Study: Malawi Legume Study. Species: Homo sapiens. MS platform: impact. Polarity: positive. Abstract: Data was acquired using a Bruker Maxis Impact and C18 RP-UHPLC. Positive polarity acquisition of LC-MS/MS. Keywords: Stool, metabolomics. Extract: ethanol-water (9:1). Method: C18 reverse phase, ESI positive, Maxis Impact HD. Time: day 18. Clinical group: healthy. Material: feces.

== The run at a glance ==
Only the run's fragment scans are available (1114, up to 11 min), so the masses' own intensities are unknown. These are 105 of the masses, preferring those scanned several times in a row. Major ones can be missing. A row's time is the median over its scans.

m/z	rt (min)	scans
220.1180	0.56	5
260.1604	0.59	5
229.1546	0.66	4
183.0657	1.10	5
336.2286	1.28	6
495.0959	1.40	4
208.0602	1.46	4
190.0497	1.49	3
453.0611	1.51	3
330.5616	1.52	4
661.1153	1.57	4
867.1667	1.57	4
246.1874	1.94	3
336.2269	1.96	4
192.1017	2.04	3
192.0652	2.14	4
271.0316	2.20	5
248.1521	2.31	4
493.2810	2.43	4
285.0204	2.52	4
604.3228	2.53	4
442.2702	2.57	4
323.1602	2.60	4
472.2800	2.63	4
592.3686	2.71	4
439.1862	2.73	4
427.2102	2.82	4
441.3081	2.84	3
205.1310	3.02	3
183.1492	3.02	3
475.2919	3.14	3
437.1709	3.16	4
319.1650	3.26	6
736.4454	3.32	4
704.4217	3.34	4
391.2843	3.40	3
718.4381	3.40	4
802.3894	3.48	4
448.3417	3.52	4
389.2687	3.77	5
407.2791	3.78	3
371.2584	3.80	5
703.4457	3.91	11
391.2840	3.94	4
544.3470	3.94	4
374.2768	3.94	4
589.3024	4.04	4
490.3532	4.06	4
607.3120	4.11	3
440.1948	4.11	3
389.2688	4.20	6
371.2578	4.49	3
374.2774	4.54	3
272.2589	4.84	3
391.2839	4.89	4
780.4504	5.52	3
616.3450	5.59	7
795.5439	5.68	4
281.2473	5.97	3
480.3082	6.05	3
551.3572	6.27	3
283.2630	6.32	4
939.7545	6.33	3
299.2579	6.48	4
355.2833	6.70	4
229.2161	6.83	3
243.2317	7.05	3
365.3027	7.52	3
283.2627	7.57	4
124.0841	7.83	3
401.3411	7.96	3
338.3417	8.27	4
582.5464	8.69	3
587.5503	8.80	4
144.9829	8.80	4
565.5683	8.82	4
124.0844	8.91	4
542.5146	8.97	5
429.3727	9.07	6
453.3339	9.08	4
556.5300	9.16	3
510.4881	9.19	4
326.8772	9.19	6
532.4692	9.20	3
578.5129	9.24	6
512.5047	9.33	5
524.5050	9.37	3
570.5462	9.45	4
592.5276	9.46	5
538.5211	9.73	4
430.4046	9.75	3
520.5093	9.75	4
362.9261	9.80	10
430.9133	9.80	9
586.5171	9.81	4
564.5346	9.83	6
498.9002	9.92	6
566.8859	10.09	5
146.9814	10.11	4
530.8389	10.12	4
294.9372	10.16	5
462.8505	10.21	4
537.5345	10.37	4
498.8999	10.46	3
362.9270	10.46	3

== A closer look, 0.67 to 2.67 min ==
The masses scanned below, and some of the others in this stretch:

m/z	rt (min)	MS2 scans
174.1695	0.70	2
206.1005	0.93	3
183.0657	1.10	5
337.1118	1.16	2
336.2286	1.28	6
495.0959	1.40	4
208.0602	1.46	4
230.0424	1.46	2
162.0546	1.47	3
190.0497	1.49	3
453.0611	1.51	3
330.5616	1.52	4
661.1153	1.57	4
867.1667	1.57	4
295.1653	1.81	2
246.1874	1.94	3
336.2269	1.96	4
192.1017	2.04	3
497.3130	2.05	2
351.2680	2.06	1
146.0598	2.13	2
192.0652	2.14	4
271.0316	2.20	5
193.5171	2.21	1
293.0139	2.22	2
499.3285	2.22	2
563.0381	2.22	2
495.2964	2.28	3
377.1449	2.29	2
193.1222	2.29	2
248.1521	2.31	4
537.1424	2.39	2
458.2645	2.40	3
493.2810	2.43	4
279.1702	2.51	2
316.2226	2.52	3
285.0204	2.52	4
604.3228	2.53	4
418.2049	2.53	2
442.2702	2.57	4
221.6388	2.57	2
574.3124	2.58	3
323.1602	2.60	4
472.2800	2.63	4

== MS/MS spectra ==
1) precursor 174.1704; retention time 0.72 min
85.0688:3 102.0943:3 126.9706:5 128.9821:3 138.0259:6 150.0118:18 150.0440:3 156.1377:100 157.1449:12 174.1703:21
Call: Precursor loses NH3 to 157.1449.

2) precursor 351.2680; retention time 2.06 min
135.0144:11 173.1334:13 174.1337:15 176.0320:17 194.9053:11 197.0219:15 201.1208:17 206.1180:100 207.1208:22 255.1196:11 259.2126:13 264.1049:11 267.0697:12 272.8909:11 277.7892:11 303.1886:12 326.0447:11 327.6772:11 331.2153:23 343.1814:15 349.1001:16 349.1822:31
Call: Small ions: 174.1337 C6H16N5O+, 173.1334 C13H17+.

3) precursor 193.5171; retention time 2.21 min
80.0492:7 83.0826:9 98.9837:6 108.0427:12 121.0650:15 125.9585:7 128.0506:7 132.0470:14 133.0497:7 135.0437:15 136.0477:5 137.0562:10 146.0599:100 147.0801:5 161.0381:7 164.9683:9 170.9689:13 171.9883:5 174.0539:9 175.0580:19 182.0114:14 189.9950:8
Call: Unassigned.

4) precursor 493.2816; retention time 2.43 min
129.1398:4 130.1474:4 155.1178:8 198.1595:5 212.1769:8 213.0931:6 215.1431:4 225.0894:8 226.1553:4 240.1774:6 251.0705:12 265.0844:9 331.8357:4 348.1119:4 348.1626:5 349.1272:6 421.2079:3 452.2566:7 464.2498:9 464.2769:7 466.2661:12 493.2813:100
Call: Composition C28H37N4O4+; not identified further. This scan alone may not settle the call. Estimated probability 0.94.
Annotated peaks:
493.2813 C28H37N4O4+ precursor
452.2566 C26H34N3O4+ (loss of C2H3N)
349.1272 C19H17N4O3+ (loss of C9H20O)
251.0705 C16H11O3+
226.1553 C11H20N3O2+
215.1431 C15H19O+
212.1769 C11H22N3O+
198.1595 C10H20N3O+
155.1178 C8H15N2O+
129.1398 C7H17N2+

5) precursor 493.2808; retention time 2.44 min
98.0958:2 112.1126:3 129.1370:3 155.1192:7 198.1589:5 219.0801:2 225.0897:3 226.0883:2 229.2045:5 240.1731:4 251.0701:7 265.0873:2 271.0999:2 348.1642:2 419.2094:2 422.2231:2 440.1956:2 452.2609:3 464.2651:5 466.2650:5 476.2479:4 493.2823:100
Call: Tentatively O=C1C2c3cc(ccc3OC2c2ccc(O)cc2)C2CC(O)=NCCCN1CCCCNCCCN2 or a related isomer (C28H36N4O4, [M+H]+). This scan alone may not settle the call. Estimated probability 0.51.
Annotated peaks:
493.2823 C28H37N4O4+ precursor
422.2231 C28H28N3O+
419.2094 C24H27N4O3+ (loss of C4H10O)
265.0873 C17H13O3+
251.0701 C16H11O3+
240.1731 C17H22N+
219.0801 C16H11O+
198.1589 C10H20N3O+
155.1192 C8H15N2O+
112.1126 C7H14N+
98.0958 C6H12N+
Structure candidates for C28H36N4O4 [M+H]+, most likely first:
O=C1C2c3cc(ccc3OC2c2ccc(O)cc2)C2CC(O)=NCCCN1CCCCNCCCN2, p=0.38
O=C1CC2NCCCNCCCCN(CCCN1)C(=O)C1c3c(cccc32)OC1c1ccc(O)cc1, p=0.11
O=C1CC2NCCCNCCCCN(CCCN1)C(=O)C=Cc1ccc(O)c(c1)Oc1ccc2cc1, p=0.05
none of these, p=0.46

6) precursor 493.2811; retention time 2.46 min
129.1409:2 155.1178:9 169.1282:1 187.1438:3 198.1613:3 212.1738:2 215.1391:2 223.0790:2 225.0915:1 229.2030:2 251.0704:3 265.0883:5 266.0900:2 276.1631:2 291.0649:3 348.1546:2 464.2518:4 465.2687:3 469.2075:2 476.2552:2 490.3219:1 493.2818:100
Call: Tentatively O=C1C2c3cc(ccc3OC2c2ccc(O)cc2)C2CC(O)=NCCCN1CCCCNCCCN2 or a related isomer (C28H36N4O4, [M+H]+). This scan alone may not settle the call. Estimated probability 0.51.
Annotated peaks:
476.2552 C28H34N3O4+ (loss of NH3)
464.2518 C27H34N3O4+ (loss of CH3N)
291.0649 C18H11O4+
251.0704 C16H11O3+
229.2030 C11H25N4O+
225.0915 C15H13O2+
215.1391 C10H19N2O3+
187.1438 C9H19N2O2+
155.1178 C8H15N2O+
Structure candidates for C28H36N4O4 [M+H]+, most likely first:
O=C1C2c3cc(ccc3OC2c2ccc(O)cc2)C2CC(O)=NCCCN1CCCCNCCCN2, p=0.38
O=C1CC2NCCCNCCCCN(CCCN1)C(=O)C1c3c(cccc32)OC1c1ccc(O)cc1, p=0.11
O=C1CC2NCCCNCCCCN(CCCN1)C(=O)C=Cc1ccc(O)c(c1)Oc1ccc2cc1, p=0.05
none of these, p=0.46

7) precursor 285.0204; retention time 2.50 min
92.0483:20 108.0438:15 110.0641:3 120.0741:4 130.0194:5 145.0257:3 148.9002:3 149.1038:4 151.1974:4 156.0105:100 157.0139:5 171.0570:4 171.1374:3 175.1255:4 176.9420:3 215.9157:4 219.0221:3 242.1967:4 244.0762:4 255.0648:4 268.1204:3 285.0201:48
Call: [M+H]+ of C10H9ClN4O2S; best candidate, uncertain: Sulfachloropyridazine, Nc1ccc(S(=O)(=O)Nc2ccc(Cl)nn2)cc1. Estimated probability 0.54. Class: Benzene and substituted derivatives. This scan alone may not settle the call.
Annotated peaks:
285.0201 C10H10ClN4O2S+ precursor
156.0105 C6H6NO2S+ (loss of C4H4ClN3)
108.0438 C6H6NO+ (loss of C4H4ClN3OS)
92.0483 C6H6N+ (loss of C4H4ClN3O2S)
Structure candidates for C10H9ClN4O2S [M+H]+, most likely first:
Sulfachloropyridazine, Nc1ccc(S(=O)(=O)Nc2ccc(Cl)nn2)cc1, p=0.54
Sulfaclozine, Nc1ccc(S(=O)(=O)Nc2cncc(Cl)n2)cc1, p=0.28
sulfachlorpyrazine, Nc1ccc(S(=O)(=O)Nc2cnc(Cl)cn2)cc1, p=0.03
none of these, p=0.15

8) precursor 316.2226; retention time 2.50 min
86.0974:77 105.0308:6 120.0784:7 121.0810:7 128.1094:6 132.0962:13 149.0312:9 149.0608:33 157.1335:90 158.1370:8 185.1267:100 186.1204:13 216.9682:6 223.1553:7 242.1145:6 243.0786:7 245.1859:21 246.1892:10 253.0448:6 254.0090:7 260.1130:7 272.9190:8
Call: Likely formula C15H29N3O4 ([M+H]+, ion C15H30N3O4+). This scan alone may not settle the call. Estimated probability 0.87.
Annotated peaks:
245.1859 C12H25N2O3+ (loss of C3H5NO)
157.1335 C8H17N2O+ (loss of C7H13NO3)
149.0608 C9H9O2+
105.0308 C2H5N2O3+
86.0974 C5H12N+
Structure candidates for C15H29N3O4 [M+H]+, most likely first:
Ala-Leu-Leu, CC(C)CC(NC(=O)C(CC(C)C)NC(=O)C(C)N)C(=O)O, p=0.10
Ala-Leu-Ile, CCC(C)C(NC(=O)C(CC(C)C)NC(=O)C(C)N)C(=O)O, p=0.04
Ala-Ile-Ile, CCC(C)C(NC(=O)C(NC(=O)C(C)N)C(C)CC)C(=O)O, p=0.03
Ala-Ile-Leu, CCC(C)C(NC(=O)C(C)N)C(=O)NC(CC(C)C)C(=O)O, p=0.03
none of these, p=0.80

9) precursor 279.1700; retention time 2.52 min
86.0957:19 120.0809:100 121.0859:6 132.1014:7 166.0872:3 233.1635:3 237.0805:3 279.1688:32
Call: Tentatively H-Phe-Leu-OH, CC(C)CC(NC(=O)C(N)Cc1ccccc1)C(=O)O or a related isomer (C15H22N2O3, [M+H]+). Estimated probability 0.55. Class: Carboxylic acids and derivatives.
Annotated peaks:
279.1688 C15H23N2O3+ precursor
132.1014 C6H14NO2+ (loss of C9H9NO)
120.0809 C8H10N+ (loss of C7H13NO3)
86.0957 C5H12N+ (loss of C10H11NO3)

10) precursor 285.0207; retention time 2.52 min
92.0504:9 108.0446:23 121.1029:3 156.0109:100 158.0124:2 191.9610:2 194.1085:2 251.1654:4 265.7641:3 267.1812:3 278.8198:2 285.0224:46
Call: [M+H]+ of C10H9ClN4O2S; best candidate, uncertain: Sulfachloropyridazine, Nc1ccc(S(=O)(=O)Nc2ccc(Cl)nn2)cc1. Estimated probability 0.54. Class: Benzene and substituted derivatives. This scan alone may not settle the call.
Annotated peaks:
285.0224 C10H10ClN4O2S+ precursor
156.0109 C6H6NO2S+ (loss of C4H4ClN3)
108.0446 C6H6NO+ (loss of C4H4ClN3OS)
92.0504 C6H6N+ (loss of C4H4ClN3O2S)
Structure candidates for C10H9ClN4O2S [M+H]+, most likely first:
Sulfachloropyridazine, Nc1ccc(S(=O)(=O)Nc2ccc(Cl)nn2)cc1, p=0.54
Sulfaclozine, Nc1ccc(S(=O)(=O)Nc2cncc(Cl)n2)cc1, p=0.33
sulfachlorpyrazine, Nc1ccc(S(=O)(=O)Nc2cnc(Cl)cn2)cc1, p=0.03
none of these, p=0.10

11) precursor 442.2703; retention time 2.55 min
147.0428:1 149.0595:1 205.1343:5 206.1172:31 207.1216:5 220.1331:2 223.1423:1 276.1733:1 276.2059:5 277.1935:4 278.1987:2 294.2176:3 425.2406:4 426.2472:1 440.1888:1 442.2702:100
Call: Likely formula C25H35N3O4 ([M+H]+, ion C25H36N3O4+). Estimated probability 0.88. Class: Phenols.
Annotated peaks:
442.2702 C25H36N3O4+ precursor
425.2406 C25H33N2O4+ (loss of NH3)
294.2176 C16H28N3O2+ (loss of C9H8O2)
277.1935 C21H25+ (loss of C4H11N3O4)
276.2059 C16H26N3O+ (loss of C9H10O3)
220.1331 C13H18NO2+
206.1172 C12H16NO2+
205.1343 C12H17N2O+
149.0595 C9H9O2+
Structure candidates for C25H35N3O4 [M+H]+, most likely first:
NCCCCN(CCCNC(=O)CCc1ccc(O)cc1)C(=O)CCc1ccc(O)cc1 (in silico), p=0.11
O=C(CCc1ccc(O)cc1)NCCCCNCCCNC(=O)CCc1ccc(O)cc1 (in silico), p=0.05
none of these, p=0.84

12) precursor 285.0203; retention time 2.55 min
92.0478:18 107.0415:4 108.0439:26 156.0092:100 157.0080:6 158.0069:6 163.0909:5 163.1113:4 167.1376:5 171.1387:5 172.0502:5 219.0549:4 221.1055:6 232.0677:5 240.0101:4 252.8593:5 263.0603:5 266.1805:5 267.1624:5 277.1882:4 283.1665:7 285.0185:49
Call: [M+H]+ of C10H9ClN4O2S; best candidate, uncertain: Sulfachloropyridazine, Nc1ccc(S(=O)(=O)Nc2ccc(Cl)nn2)cc1. Estimated probability 0.58. Class: Benzene and substituted derivatives.
Annotated peaks:
285.0185 C10H10ClN4O2S+ precursor
172.0502 C9H6N3O+ (loss of CH4ClNOS)
108.0439 C6H6NO+ (loss of C4H4ClN3OS)
Structure candidates for C10H9ClN4O2S [M+H]+, most likely first:
Sulfachloropyridazine, Nc1ccc(S(=O)(=O)Nc2ccc(Cl)nn2)cc1, p=0.58
Sulfaclozine, Nc1ccc(S(=O)(=O)Nc2cncc(Cl)n2)cc1, p=0.35
none of these, p=0.07

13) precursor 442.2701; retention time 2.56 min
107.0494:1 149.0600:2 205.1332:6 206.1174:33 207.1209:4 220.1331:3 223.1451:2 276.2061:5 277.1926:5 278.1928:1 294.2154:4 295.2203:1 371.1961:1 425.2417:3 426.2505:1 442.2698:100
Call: Likely formula C25H35N3O4 ([M+H]+, ion C25H36N3O4+). Estimated probability 0.88. Class: Phenols.
Annotated peaks:
442.2698 C25H36N3O4+ precursor
425.2417 C25H33N2O4+ (loss of NH3)
371.1961 C21H27N2O4+ (loss of C4H9N)
294.2154 C16H28N3O2+ (loss of C9H8O2)
277.1926 C16H25N2O2+ (loss of C9H11NO2)
276.2061 C16H26N3O+ (loss of C9H10O3)
223.1451 C12H19N2O2+
220.1331 C13H18NO2+
206.1174 C12H16NO2+
205.1332 C12H17N2O+
149.0600 C9H9O2+
Structure candidates for C25H35N3O4 [M+H]+, most likely first:
NCCCCN(CCCNC(=O)CCc1ccc(O)cc1)C(=O)CCc1ccc(O)cc1 (in silico), p=0.11
O=C(CCc1ccc(O)cc1)NCCCCNCCCNC(=O)CCc1ccc(O)cc1 (in silico), p=0.05
none of these, p=0.84

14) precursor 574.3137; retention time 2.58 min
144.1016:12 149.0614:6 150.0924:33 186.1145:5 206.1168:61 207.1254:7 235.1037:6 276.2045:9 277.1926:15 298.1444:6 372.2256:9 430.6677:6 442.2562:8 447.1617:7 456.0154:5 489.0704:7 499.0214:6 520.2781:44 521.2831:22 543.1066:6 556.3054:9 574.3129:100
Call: Precursor loses H2O to 556.3054. Small ions: 150.0924 C9H12NO+. Ranked ion formulas (unconfirmed): C30H44N3O8+, score 0.14.

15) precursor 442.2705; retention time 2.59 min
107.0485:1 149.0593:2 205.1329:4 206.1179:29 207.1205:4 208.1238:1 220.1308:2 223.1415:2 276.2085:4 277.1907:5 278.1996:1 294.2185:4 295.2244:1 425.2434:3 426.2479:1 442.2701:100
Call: Likely formula C25H35N3O4 ([M+H]+, ion C25H36N3O4+). Estimated probability 0.88. Class: Phenols.
Annotated peaks:
442.2701 C25H36N3O4+ precursor
425.2434 C25H33N2O4+ (loss of NH3)
294.2185 C16H28N3O2+ (loss of C9H8O2)
277.1907 C16H25N2O2+ (loss of C9H11NO2)
220.1308 C8H18N3O4+
206.1179 C12H16NO2+
205.1329 C12H17N2O+
149.0593 C9H9O2+
Structure candidates for C25H35N3O4 [M+H]+, most likely first:
NCCCCN(CCCNC(=O)CCc1ccc(O)cc1)C(=O)CCc1ccc(O)cc1 (in silico), p=0.11
O=C(CCc1ccc(O)cc1)NCCCCNCCCNC(=O)CCc1ccc(O)cc1 (in silico), p=0.05
none of these, p=0.84

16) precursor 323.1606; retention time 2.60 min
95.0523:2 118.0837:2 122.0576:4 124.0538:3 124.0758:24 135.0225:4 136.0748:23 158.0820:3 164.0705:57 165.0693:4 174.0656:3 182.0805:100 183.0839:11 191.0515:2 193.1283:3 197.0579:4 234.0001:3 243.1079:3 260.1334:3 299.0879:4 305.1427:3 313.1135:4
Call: Ion formula probably C16H23N2O5+. Estimated probability 0.51.
Annotated peaks:
182.0805 C9H12NO3+ (loss of C7H11NO2)
165.0693 C13H9+
164.0705 C9H10NO2+ (loss of C7H13NO3)
136.0748 C8H10NO+ (loss of C8H13NO4)
124.0758 C7H10NO+ (loss of C9H13NO4)

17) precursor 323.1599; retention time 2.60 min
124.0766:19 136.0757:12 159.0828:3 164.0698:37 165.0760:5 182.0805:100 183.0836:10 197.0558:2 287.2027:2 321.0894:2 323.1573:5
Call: Ion formula probably C16H23N2O5+. Estimated probability 0.51.
Annotated peaks:
323.1573 C16H23N2O5+ precursor
182.0805 C9H12NO3+ (loss of C7H11NO2)
164.0698 C9H10NO2+ (loss of C7H13NO3)
136.0757 C8H10NO+ (loss of C8H13NO4)
124.0766 C7H10NO+ (loss of C9H13NO4)

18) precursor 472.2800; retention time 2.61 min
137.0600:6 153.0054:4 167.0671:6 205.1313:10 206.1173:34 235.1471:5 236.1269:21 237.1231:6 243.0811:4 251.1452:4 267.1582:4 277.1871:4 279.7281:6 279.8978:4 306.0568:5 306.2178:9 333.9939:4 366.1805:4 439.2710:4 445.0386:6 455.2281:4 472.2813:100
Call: Likely formula C26H37N3O5 ([M+H]+, ion C26H38N3O5+). Estimated probability 0.87. Class: Phenols. This scan alone may not settle the call.
Annotated peaks:
472.2813 C26H38N3O5+ precursor
306.2178 C17H28N3O2+ (loss of C9H10O3)
267.1582 C15H23O4+
251.1452 C18H19O+
243.0811 C18H11O+
237.1231 C12H17N2O3+
236.1269 C13H18NO3+
235.1471 C18H19+
206.1173 C12H16NO2+
167.0671 C4H11N2O5+
137.0600 C8H9O2+

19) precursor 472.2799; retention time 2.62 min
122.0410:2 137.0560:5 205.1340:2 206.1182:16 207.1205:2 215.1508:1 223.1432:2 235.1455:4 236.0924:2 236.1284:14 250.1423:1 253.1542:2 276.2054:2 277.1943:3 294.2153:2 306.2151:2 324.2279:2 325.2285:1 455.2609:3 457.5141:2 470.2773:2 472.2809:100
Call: Likely formula C26H37N3O5 ([M+H]+, ion C26H38N3O5+). Estimated probability 0.87. Class: Phenols. This scan alone may not settle the call.
Annotated peaks:
472.2809 C26H38N3O5+ precursor
325.2285 C21H29N2O+ (loss of C5H9NO4)
324.2279 C17H30N3O3+ (loss of C9H8O2)
277.1943 C21H25+ (loss of C5H13N3O5)
276.2054 C16H26N3O+ (loss of C10H12O4)
253.1542 C13H21N2O3+
250.1423 C14H20NO3+
236.1284 C13H18NO3+
236.0924 C12H14NO4+
235.1455 C13H19N2O2+
223.1432 C12H19N2O2+
206.1182 C12H16NO2+
205.1340 C12H17N2O+
137.0560 C3H9N2O4+

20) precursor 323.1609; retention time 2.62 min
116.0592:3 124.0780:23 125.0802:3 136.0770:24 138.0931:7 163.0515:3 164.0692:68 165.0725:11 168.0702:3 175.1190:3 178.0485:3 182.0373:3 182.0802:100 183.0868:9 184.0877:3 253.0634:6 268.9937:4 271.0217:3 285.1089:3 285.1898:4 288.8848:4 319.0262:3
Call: Ion formula probably C16H23N2O5+. This scan alone may not settle the call. Estimated probability 0.77.
Annotated peaks:
182.0802 C9H12NO3+ (loss of C7H11NO2)
136.0770 C8H10NO+ (loss of C8H13NO4)

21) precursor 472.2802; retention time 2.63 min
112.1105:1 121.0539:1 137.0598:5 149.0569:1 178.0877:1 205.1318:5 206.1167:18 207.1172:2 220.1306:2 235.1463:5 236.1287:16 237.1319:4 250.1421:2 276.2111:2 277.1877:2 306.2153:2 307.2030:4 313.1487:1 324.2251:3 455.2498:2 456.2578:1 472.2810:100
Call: Ion formula probably C26H38N3O5+. Estimated probability 0.64.
Annotated peaks:
472.2810 C26H38N3O5+ precursor
307.2030 C17H27N2O3+ (loss of C9H11NO2)
250.1421 C14H20NO3+
236.1287 C13H18NO3+
206.1167 C12H16NO2+
178.0877 C10H12NO2+
149.0569 C4H9N2O4+
137.0598 C8H9O2+
Structure candidates for C26H37N3O5 [M+H]+, most likely first:
COc1cc(CCC(=O)NCCCN(CCCCN)C(=O)CCc2ccc(O)cc2)ccc1O (in silico), p=0.07
COc1cc(CCC(=O)NCCCCNCCCNC(=O)CCc2ccc(O)cc2)ccc1O (in silico), p=0.03
none of these, p=0.90

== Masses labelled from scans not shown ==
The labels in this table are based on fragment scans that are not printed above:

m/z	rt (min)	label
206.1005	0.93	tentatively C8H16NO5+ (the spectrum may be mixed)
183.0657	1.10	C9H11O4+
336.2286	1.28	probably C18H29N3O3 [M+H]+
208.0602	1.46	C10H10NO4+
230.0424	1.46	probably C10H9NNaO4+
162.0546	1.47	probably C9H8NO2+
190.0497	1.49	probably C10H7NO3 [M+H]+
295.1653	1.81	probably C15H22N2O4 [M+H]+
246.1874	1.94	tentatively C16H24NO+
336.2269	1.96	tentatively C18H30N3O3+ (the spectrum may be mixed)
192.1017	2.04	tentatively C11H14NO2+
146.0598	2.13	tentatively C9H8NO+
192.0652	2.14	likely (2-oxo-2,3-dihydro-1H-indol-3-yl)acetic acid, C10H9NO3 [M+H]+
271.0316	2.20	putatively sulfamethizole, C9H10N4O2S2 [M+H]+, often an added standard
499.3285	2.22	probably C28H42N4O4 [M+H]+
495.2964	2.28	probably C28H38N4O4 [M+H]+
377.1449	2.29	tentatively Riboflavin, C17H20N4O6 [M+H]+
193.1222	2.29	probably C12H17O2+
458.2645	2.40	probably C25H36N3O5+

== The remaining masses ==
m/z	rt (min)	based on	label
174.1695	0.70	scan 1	unassigned
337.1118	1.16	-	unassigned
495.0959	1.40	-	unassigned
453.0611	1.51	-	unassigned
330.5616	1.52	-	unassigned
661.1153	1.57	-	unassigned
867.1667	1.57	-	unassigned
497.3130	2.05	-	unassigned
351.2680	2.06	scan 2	unassigned
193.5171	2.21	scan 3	unassigned
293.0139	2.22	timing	probably [M+Na]+ of the molecule that gives 271.0316 (putatively sulfamethizole), often an added standard
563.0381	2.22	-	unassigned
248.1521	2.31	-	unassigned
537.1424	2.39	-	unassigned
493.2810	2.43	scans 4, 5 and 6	tentatively O=C1C2c3cc(ccc3OC2c2ccc(O)cc2)C2CC(O)=NCCCN1CCCCNCCCN2 or an isomer, C28H36N4O4 [M+H]+
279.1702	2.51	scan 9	tentatively H-Phe-Leu-OH or an isomer, C15H22N2O3 [M+H]+
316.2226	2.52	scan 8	probably C15H29N3O4 [M+H]+
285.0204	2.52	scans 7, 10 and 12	tentatively Sulfachloropyridazine, C10H9ClN4O2S [M+H]+, often an added standard
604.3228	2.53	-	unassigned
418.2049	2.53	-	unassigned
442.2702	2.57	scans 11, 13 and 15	probably C25H35N3O4 [M+H]+
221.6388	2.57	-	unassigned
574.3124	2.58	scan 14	unassigned
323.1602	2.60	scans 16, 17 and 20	tentatively C16H23N2O5+
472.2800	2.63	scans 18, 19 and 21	probably C26H37N3O5 [M+H]+

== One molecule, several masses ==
- At 2.20 min, 2 masses probably come from one molecule, putatively sulfamethizole (C9H10N4O2S2), often an added standard: 271.0316 [M+H]+ and 293.0139 [M+Na]+.